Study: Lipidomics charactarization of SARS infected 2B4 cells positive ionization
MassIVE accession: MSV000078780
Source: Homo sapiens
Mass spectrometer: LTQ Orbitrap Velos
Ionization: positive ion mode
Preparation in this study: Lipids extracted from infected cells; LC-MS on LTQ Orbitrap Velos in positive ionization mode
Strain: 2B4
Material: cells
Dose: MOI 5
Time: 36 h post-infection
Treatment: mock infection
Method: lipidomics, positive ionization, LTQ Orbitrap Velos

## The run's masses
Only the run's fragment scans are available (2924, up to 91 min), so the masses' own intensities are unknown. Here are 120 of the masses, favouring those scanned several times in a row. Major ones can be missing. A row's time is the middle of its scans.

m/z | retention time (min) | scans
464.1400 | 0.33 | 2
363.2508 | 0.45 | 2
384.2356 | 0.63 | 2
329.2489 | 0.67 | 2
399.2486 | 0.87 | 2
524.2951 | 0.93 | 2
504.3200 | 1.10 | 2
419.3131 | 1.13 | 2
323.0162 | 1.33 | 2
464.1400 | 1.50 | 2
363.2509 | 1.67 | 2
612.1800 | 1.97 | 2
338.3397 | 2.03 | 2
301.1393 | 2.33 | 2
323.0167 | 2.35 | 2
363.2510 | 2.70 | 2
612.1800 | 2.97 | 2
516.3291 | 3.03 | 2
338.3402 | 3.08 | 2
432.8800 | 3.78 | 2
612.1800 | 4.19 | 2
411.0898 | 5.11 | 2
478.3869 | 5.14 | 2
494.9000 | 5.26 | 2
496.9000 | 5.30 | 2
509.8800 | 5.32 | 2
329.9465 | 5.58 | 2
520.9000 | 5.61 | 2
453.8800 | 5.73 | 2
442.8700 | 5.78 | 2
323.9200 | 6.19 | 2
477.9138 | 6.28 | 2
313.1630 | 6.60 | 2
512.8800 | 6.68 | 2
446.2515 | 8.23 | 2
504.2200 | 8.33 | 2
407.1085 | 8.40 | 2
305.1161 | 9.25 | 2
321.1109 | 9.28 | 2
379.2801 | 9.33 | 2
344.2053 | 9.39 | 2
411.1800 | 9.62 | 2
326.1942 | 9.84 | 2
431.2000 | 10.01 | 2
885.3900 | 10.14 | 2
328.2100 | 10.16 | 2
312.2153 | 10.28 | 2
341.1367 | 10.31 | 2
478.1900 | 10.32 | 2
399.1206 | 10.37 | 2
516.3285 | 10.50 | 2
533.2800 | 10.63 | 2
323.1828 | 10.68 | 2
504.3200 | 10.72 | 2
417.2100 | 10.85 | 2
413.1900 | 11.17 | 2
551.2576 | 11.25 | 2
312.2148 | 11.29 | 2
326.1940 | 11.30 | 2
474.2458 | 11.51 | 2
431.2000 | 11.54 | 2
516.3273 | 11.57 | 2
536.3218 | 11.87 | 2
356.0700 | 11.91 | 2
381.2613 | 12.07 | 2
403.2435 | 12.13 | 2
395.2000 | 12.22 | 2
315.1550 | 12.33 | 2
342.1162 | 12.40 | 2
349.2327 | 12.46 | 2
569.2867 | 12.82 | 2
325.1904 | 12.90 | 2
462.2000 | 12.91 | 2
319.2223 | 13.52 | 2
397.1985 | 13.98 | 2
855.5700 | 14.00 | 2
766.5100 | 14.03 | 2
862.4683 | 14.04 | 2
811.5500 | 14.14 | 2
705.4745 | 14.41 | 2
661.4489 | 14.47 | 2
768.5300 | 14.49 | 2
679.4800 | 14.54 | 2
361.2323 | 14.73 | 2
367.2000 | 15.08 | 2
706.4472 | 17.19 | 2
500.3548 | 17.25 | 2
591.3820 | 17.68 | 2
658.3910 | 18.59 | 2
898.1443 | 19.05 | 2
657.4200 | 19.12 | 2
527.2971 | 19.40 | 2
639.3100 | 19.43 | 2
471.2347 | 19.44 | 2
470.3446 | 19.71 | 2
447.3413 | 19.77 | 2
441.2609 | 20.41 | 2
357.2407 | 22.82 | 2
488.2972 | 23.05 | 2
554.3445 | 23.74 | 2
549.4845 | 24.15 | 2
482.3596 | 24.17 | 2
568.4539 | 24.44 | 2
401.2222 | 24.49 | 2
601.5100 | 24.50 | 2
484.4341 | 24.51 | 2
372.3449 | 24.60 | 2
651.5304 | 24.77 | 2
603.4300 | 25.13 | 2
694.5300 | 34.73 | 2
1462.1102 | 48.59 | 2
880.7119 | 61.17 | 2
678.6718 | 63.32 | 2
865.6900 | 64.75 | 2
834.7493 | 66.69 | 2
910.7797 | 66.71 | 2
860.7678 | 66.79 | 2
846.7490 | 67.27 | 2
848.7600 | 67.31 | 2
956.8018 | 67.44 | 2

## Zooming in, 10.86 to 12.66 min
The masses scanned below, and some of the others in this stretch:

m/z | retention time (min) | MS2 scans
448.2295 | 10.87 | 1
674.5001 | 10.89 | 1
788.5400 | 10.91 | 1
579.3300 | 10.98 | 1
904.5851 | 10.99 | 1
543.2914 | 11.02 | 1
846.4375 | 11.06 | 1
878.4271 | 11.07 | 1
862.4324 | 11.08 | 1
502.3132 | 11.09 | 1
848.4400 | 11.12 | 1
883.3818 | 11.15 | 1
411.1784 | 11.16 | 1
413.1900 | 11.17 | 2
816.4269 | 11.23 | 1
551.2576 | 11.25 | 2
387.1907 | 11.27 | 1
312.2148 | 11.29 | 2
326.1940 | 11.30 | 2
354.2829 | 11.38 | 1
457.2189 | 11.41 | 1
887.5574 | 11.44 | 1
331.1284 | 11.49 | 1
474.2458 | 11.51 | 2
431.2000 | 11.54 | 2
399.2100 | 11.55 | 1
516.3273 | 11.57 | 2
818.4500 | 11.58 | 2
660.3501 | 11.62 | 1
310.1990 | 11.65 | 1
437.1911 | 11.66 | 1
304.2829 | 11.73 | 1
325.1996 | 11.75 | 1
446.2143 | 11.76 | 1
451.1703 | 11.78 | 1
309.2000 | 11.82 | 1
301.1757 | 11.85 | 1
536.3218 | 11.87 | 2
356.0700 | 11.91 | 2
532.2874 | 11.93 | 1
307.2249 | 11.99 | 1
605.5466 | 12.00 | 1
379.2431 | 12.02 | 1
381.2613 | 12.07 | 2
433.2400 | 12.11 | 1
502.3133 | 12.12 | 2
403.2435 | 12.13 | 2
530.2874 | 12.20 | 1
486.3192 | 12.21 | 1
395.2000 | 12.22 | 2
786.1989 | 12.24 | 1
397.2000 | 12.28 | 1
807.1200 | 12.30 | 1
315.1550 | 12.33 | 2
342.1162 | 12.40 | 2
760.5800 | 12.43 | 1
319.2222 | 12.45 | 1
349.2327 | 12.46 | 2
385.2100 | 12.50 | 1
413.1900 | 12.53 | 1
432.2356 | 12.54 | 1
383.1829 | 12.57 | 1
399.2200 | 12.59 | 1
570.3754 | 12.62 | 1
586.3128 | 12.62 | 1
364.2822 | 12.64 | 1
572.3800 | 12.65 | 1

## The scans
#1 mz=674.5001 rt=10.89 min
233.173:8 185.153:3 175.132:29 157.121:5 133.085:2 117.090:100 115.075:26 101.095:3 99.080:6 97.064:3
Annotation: [M+NH4]+ of C33H68O12, probably PPG (11), CC(O)COC(C)COC(C)COC(C)COC(C)COC(C)COC(C)COC(C)COC(C)COC(C)COC(C)CO. Likely class: Organooxygen compounds.
Possible structures for C33H68O12 [M+NH4]+ (probability):
- 71% PPG (11), CC(O)COC(C)COC(C)COC(C)COC(C)COC(C)COC(C)COC(C)COC(C)COC(C)COC(C)CO
- 29% something else
Annotated peaks:
- m/z 99.080 C6H11O+
- m/z 115.075 C6H11O2+
- m/z 117.090 C6H13O2+
- m/z 157.121 C9H17O2+
- m/z 175.132 C9H19O3+
- m/z 233.173 C12H25O4+

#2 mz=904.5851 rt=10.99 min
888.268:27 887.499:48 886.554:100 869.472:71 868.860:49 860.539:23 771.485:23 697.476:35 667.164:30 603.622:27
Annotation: Tentative composition C47H87NO13P+.

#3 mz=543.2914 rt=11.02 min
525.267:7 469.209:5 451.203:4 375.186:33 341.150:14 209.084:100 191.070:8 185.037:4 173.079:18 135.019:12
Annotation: Tentative composition C31H43O8+. A better scan would help confirm this. Much of the strong signal is not assigned to this ion.

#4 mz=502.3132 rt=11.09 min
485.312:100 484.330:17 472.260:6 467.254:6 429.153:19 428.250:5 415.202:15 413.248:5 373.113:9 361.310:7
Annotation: Tentative formulas, best first: C29H44NO6+ 0.09.

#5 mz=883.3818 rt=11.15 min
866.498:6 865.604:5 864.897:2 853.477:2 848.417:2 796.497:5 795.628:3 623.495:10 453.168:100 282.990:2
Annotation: Tentative composition C48H49F2N10O5+. A better scan would help confirm this.
Possible structures for C48H48F2N10O5 [M+H]+ (probability):
- 14% Orforglipron, Cc1cc(-n2nc3c(c2-n2ccn(-c4ccc5c(cnn5C)c4F)c2=O)C(C)N(C(=O)c2cc4cc(C5CCOC(C)(C)C5)ccc4n2C2(c4noc(=O)[nH]4)CC2C)CC3)cc(C)c1F
- 86% something else

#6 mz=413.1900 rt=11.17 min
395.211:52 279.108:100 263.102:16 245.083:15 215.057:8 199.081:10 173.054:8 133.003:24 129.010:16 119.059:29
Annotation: Tentative composition C22H30NaO6+. A better scan would help confirm this. Much of the strong signal is not assigned to this ion.

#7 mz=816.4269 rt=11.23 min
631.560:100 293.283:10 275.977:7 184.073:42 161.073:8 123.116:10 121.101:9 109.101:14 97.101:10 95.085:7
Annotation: Fragments with one fitting formula: 123.116 C9H15+, 121.101 C9H13+, 109.101 C8H13+, 97.101 C7H13+, 95.085 C7H11+.

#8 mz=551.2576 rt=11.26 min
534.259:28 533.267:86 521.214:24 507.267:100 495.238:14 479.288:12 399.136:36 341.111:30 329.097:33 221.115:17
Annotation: Tentative composition C30H40NaO8+.
Annotated peaks:
- m/z 221.115 C13H17O3+
- m/z 329.097 C16H18NaO6+
- m/z 495.238 C29H35O7+
- m/z 507.267 C29H40NaO6+ (CO2 lost)
- m/z 521.214 C28H34NaO8+ (C2H6 lost)
- m/z 534.259 C30H39NaO7+•

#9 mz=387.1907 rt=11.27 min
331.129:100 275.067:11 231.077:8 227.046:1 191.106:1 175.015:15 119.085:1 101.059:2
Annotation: Precursor loses C4H8 to 331.129. Tentative formulas, best first: C19H32O6P+ 0.38. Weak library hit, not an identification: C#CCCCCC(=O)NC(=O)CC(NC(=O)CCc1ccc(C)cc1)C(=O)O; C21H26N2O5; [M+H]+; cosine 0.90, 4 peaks.

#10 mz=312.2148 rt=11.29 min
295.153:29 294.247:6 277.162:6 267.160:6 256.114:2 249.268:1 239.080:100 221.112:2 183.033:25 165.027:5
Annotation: Composition C17H30NO4+; not identified further. A better scan would help confirm this. Much of the strong signal is not assigned to this ion.

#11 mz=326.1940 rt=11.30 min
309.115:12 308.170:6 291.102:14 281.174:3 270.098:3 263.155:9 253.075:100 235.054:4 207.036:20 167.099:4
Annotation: Composition C17H28NO5+; not identified further. A better scan would help confirm this. Much of the strong signal is not assigned to this ion.

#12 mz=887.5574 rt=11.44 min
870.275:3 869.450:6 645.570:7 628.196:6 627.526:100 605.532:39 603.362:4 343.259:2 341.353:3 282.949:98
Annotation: Likely formula C47H83O13P ([M+H]+, ion C47H84O13P+). Likely class: Glycerophospholipids.
Annotated peaks:
- m/z 282.949 C6H4O11P+
- m/z 605.532 C35H73O7+

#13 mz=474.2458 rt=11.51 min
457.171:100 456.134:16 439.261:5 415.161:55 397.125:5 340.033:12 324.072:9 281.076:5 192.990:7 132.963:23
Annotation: Tentative composition C26H36NO7+. A better scan would help confirm this. Much of the strong signal is not assigned to this ion.

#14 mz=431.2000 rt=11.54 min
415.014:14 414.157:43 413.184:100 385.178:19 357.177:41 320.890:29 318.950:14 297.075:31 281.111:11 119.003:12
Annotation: Tentative composition C22H32NaO7+. A better scan would help confirm this. Much of the strong signal is not assigned to this ion.

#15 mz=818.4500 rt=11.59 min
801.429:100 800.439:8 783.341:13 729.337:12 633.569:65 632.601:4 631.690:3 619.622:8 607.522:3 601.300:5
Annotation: Tentative composition C40H68NO16+. A better scan would help confirm this.

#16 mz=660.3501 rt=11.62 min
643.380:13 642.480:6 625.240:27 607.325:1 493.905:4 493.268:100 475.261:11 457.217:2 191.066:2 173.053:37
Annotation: Composition C39H50NO8+; not identified further. Likely class: Benzene and substituted derivatives. A better scan would help confirm this.
Annotated peaks:
- m/z 493.268 C26H39NO8+•

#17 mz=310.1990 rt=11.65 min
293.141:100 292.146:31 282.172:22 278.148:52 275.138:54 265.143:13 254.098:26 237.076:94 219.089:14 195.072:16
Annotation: Tentative composition C17H28NO4+. A better scan would help confirm this. Much of the strong signal is not assigned to this ion.

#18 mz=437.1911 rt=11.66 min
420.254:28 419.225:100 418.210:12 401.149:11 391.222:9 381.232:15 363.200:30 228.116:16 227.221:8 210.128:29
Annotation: Tentative composition C24H30NaO6+. A better scan would help confirm this.

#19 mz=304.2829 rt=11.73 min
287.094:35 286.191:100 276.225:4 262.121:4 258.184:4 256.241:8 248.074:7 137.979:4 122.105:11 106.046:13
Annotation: Tentative composition C17H38NO3+. A better scan would help confirm this. Much of the strong signal is not assigned to this ion.

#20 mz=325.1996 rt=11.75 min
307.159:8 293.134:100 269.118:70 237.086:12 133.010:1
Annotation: Tentative composition C18H29O5+. A better scan would help confirm this. Much of the strong signal is not assigned to this ion.

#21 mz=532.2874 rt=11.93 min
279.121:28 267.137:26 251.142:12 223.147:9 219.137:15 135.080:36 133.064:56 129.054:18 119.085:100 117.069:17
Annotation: Tentative formulas, best first: C29H42NO8+ 0.55. If C29H42NO8+: fragments: 279.121 C15H19O5+, 267.137 C18H19O2+, 251.142 C18H19O+, 223.147 C17H19+, 219.137 C14H19O2+, 135.080 C9H11O+, 133.064 C9H9O+, 129.054 C6H9O3+, 119.085 C9H11+, 117.069 C9H9+.

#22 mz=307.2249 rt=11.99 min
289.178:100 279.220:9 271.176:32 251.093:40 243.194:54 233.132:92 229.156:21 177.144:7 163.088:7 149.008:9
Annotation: Composition C19H31O3+; not identified further. A better scan would help confirm this. Much of the strong signal is not assigned to this ion.

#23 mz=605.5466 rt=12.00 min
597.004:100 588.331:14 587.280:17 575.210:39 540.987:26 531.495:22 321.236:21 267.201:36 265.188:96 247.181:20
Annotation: Tentative composition C39H73O4+. A better scan would help confirm this. Much of the strong signal is not assigned to this ion.

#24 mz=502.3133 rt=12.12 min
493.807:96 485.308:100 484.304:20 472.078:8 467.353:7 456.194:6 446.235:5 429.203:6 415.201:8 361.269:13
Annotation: Tentative composition C29H44NO6+. A better scan would help confirm this.
Annotated peaks:
- m/z 484.304 C29H42NO5+ (H2O lost)
- m/z 485.308 C29H43NO5+•

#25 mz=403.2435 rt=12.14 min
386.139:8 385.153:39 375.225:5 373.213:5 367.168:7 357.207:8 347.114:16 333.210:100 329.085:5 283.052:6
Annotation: Tentative composition C22H36NaO5+. This ion alone may not settle the call. Much of the strong signal is not assigned to this ion.

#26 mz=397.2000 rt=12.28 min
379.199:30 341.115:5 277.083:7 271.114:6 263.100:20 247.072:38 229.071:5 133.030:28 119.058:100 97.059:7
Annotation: Tentative composition C22H26FN4O2+. A better scan would help confirm this. Much of the strong signal is not assigned to this ion.

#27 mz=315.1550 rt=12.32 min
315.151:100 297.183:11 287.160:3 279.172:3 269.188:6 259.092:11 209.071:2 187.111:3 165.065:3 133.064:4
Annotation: Precursor loses CO to 287.160, C4H8 to 259.092.

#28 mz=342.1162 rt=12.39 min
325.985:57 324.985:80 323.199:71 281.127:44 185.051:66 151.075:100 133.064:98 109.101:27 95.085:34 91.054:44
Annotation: Fragments with one fitting formula: 109.101 C8H13+, 95.085 C7H11+, 91.054 C7H7+. Commonly read as 91.054 (benzyl or tropylium), though other structures fit.

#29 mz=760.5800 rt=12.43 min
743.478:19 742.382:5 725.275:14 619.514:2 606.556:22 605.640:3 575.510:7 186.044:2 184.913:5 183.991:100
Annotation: Likely formula C42H83NO8P ([M]+, ion C42H83NO8P+). Likely class: Glycerophospholipids.
Possible structures for C42H82NO8P [M+H]+ (probability):
- 5% CCCCCCC=CCCCCCCCCCCCC(=O)OC(COC(=O)CCCCCCCCCCCCCCC)COP(=O)(O)OCCNC
- 4% PE-NMe(18:0/18:1(11Z)), CCCCCCC=CCCCCCCCCCC(=O)OC(COC(=O)CCCCCCCCCCCCCCCCC)COP(=O)(O)OCCNC
- 3% PE-NMe(18:0/18:1(9Z)), CCCCCCCCC=CCCCCCCCC(=O)OC(COC(=O)CCCCCCCCCCCCCCCCC)COP(=O)(O)OCCNC
- 88% something else
Annotated peaks:
- m/z 183.991 C7H5O4P+•
- m/z 606.556 C35H77NO4P+

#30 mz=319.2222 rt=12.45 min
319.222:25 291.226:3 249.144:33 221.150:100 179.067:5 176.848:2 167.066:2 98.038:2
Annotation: Likely formula C18H32O3 ([M+Na]+, ion C18H32NaO3+). A better scan would help confirm this.
Annotated peaks:
- m/z 179.067 C8H12NaO3+
- m/z 221.150 C12H22NaO2+ (C6H10O lost)
- m/z 249.144 C13H22NaO3+ (C5H10 lost)
- m/z 319.222 precursor

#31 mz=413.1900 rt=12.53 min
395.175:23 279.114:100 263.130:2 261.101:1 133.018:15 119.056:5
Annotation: Tentative composition C22H30NaO6+. A better scan would help confirm this.

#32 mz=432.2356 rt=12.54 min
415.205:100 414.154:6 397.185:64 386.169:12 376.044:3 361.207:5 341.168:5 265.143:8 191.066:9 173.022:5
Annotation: Tentative composition C24H34NO6+. A better scan would help confirm this.

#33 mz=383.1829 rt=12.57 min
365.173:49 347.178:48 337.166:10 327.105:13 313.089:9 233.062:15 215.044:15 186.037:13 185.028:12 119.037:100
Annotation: Tentative composition C23H27O5+. A better scan would help confirm this. Much of the strong signal is not assigned to this ion.

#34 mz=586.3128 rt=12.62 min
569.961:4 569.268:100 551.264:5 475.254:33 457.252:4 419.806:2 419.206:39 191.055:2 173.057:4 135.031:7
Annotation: Composition C36H44NO6+; not identified further. A better scan would help confirm this. Much of the strong signal is not assigned to this ion.

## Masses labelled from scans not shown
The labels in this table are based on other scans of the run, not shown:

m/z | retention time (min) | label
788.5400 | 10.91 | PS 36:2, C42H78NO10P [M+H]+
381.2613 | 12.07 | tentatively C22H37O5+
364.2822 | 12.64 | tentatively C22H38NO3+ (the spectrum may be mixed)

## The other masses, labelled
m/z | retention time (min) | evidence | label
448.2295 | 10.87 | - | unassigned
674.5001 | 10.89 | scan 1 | likely PPG (11), C33H68O12 [M+NH4]+, usually a lab contaminant
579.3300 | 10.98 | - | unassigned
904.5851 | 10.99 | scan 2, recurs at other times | tentatively C47H87NO13P+ (perhaps background, or a peak's tail)
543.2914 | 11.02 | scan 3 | tentatively C31H43O8+ (the spectrum may be mixed)
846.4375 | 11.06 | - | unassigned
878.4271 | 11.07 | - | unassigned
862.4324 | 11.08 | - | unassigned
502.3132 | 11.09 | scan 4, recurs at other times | unassigned (perhaps background, or a peak's tail)
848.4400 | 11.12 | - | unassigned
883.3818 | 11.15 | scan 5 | tentatively C48H49F2N10O5+
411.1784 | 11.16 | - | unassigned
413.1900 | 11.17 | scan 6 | tentatively C22H30NaO6+ (the spectrum may be mixed)
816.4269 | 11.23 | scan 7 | unassigned
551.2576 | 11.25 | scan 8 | tentatively C30H40NaO8+
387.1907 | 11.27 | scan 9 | unassigned
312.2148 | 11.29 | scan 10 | probably C17H30NO4+ (the spectrum may be mixed)
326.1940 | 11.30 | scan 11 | probably C17H28NO5+ (the spectrum may be mixed)
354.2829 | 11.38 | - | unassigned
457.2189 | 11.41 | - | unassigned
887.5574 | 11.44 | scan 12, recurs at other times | probably C47H83O13P [M+H]+ (perhaps background, or a peak's tail)
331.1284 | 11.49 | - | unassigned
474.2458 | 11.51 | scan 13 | tentatively C26H36NO7+ (the spectrum may be mixed)
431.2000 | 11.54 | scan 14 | tentatively C22H32NaO7+ (the spectrum may be mixed)
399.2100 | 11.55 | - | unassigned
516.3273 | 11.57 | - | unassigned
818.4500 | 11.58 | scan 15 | tentatively C40H68NO16+
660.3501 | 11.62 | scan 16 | probably C39H50NO8+
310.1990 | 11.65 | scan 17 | tentatively C17H28NO4+ (the spectrum may be mixed)
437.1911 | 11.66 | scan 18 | tentatively C24H30NaO6+
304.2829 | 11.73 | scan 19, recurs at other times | tentatively C17H38NO3+ (the spectrum may be mixed) (perhaps background, or a peak's tail)
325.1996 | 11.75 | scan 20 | tentatively C18H29O5+ (the spectrum may be mixed)
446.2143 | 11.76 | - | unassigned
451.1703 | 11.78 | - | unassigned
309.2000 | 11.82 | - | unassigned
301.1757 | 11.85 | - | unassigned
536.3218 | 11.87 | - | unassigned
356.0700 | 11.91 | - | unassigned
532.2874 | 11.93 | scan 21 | unassigned
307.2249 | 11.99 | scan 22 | probably C19H31O3+ (the spectrum may be mixed)
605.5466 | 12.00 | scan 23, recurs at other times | tentatively C39H73O4+ (the spectrum may be mixed) (perhaps background, or a peak's tail)
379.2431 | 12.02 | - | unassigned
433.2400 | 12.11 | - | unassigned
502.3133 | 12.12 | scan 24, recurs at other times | tentatively C29H44NO6+ (perhaps background, or a peak's tail)
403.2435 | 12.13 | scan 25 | tentatively C22H36NaO5+ (the spectrum may be mixed)
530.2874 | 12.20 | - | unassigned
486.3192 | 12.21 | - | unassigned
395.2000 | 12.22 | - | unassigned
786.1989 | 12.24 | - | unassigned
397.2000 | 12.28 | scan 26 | tentatively C22H26FN4O2+ (the spectrum may be mixed)
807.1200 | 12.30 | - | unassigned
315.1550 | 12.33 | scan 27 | unassigned
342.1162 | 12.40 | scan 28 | unassigned
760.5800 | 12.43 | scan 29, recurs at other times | probably C42H83NO8P [M]+ (perhaps background, or a peak's tail)
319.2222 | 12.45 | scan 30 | probably C18H32O3 [M+Na]+
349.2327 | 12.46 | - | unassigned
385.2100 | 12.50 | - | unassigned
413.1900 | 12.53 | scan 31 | tentatively C22H30NaO6+
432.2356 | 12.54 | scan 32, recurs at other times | tentatively C24H34NO6+ (perhaps background, or a peak's tail)
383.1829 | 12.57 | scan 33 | tentatively C23H27O5+ (the spectrum may be mixed)
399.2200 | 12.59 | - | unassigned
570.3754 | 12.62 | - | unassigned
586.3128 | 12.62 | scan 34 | probably C36H44NO6+ (the spectrum may be mixed)
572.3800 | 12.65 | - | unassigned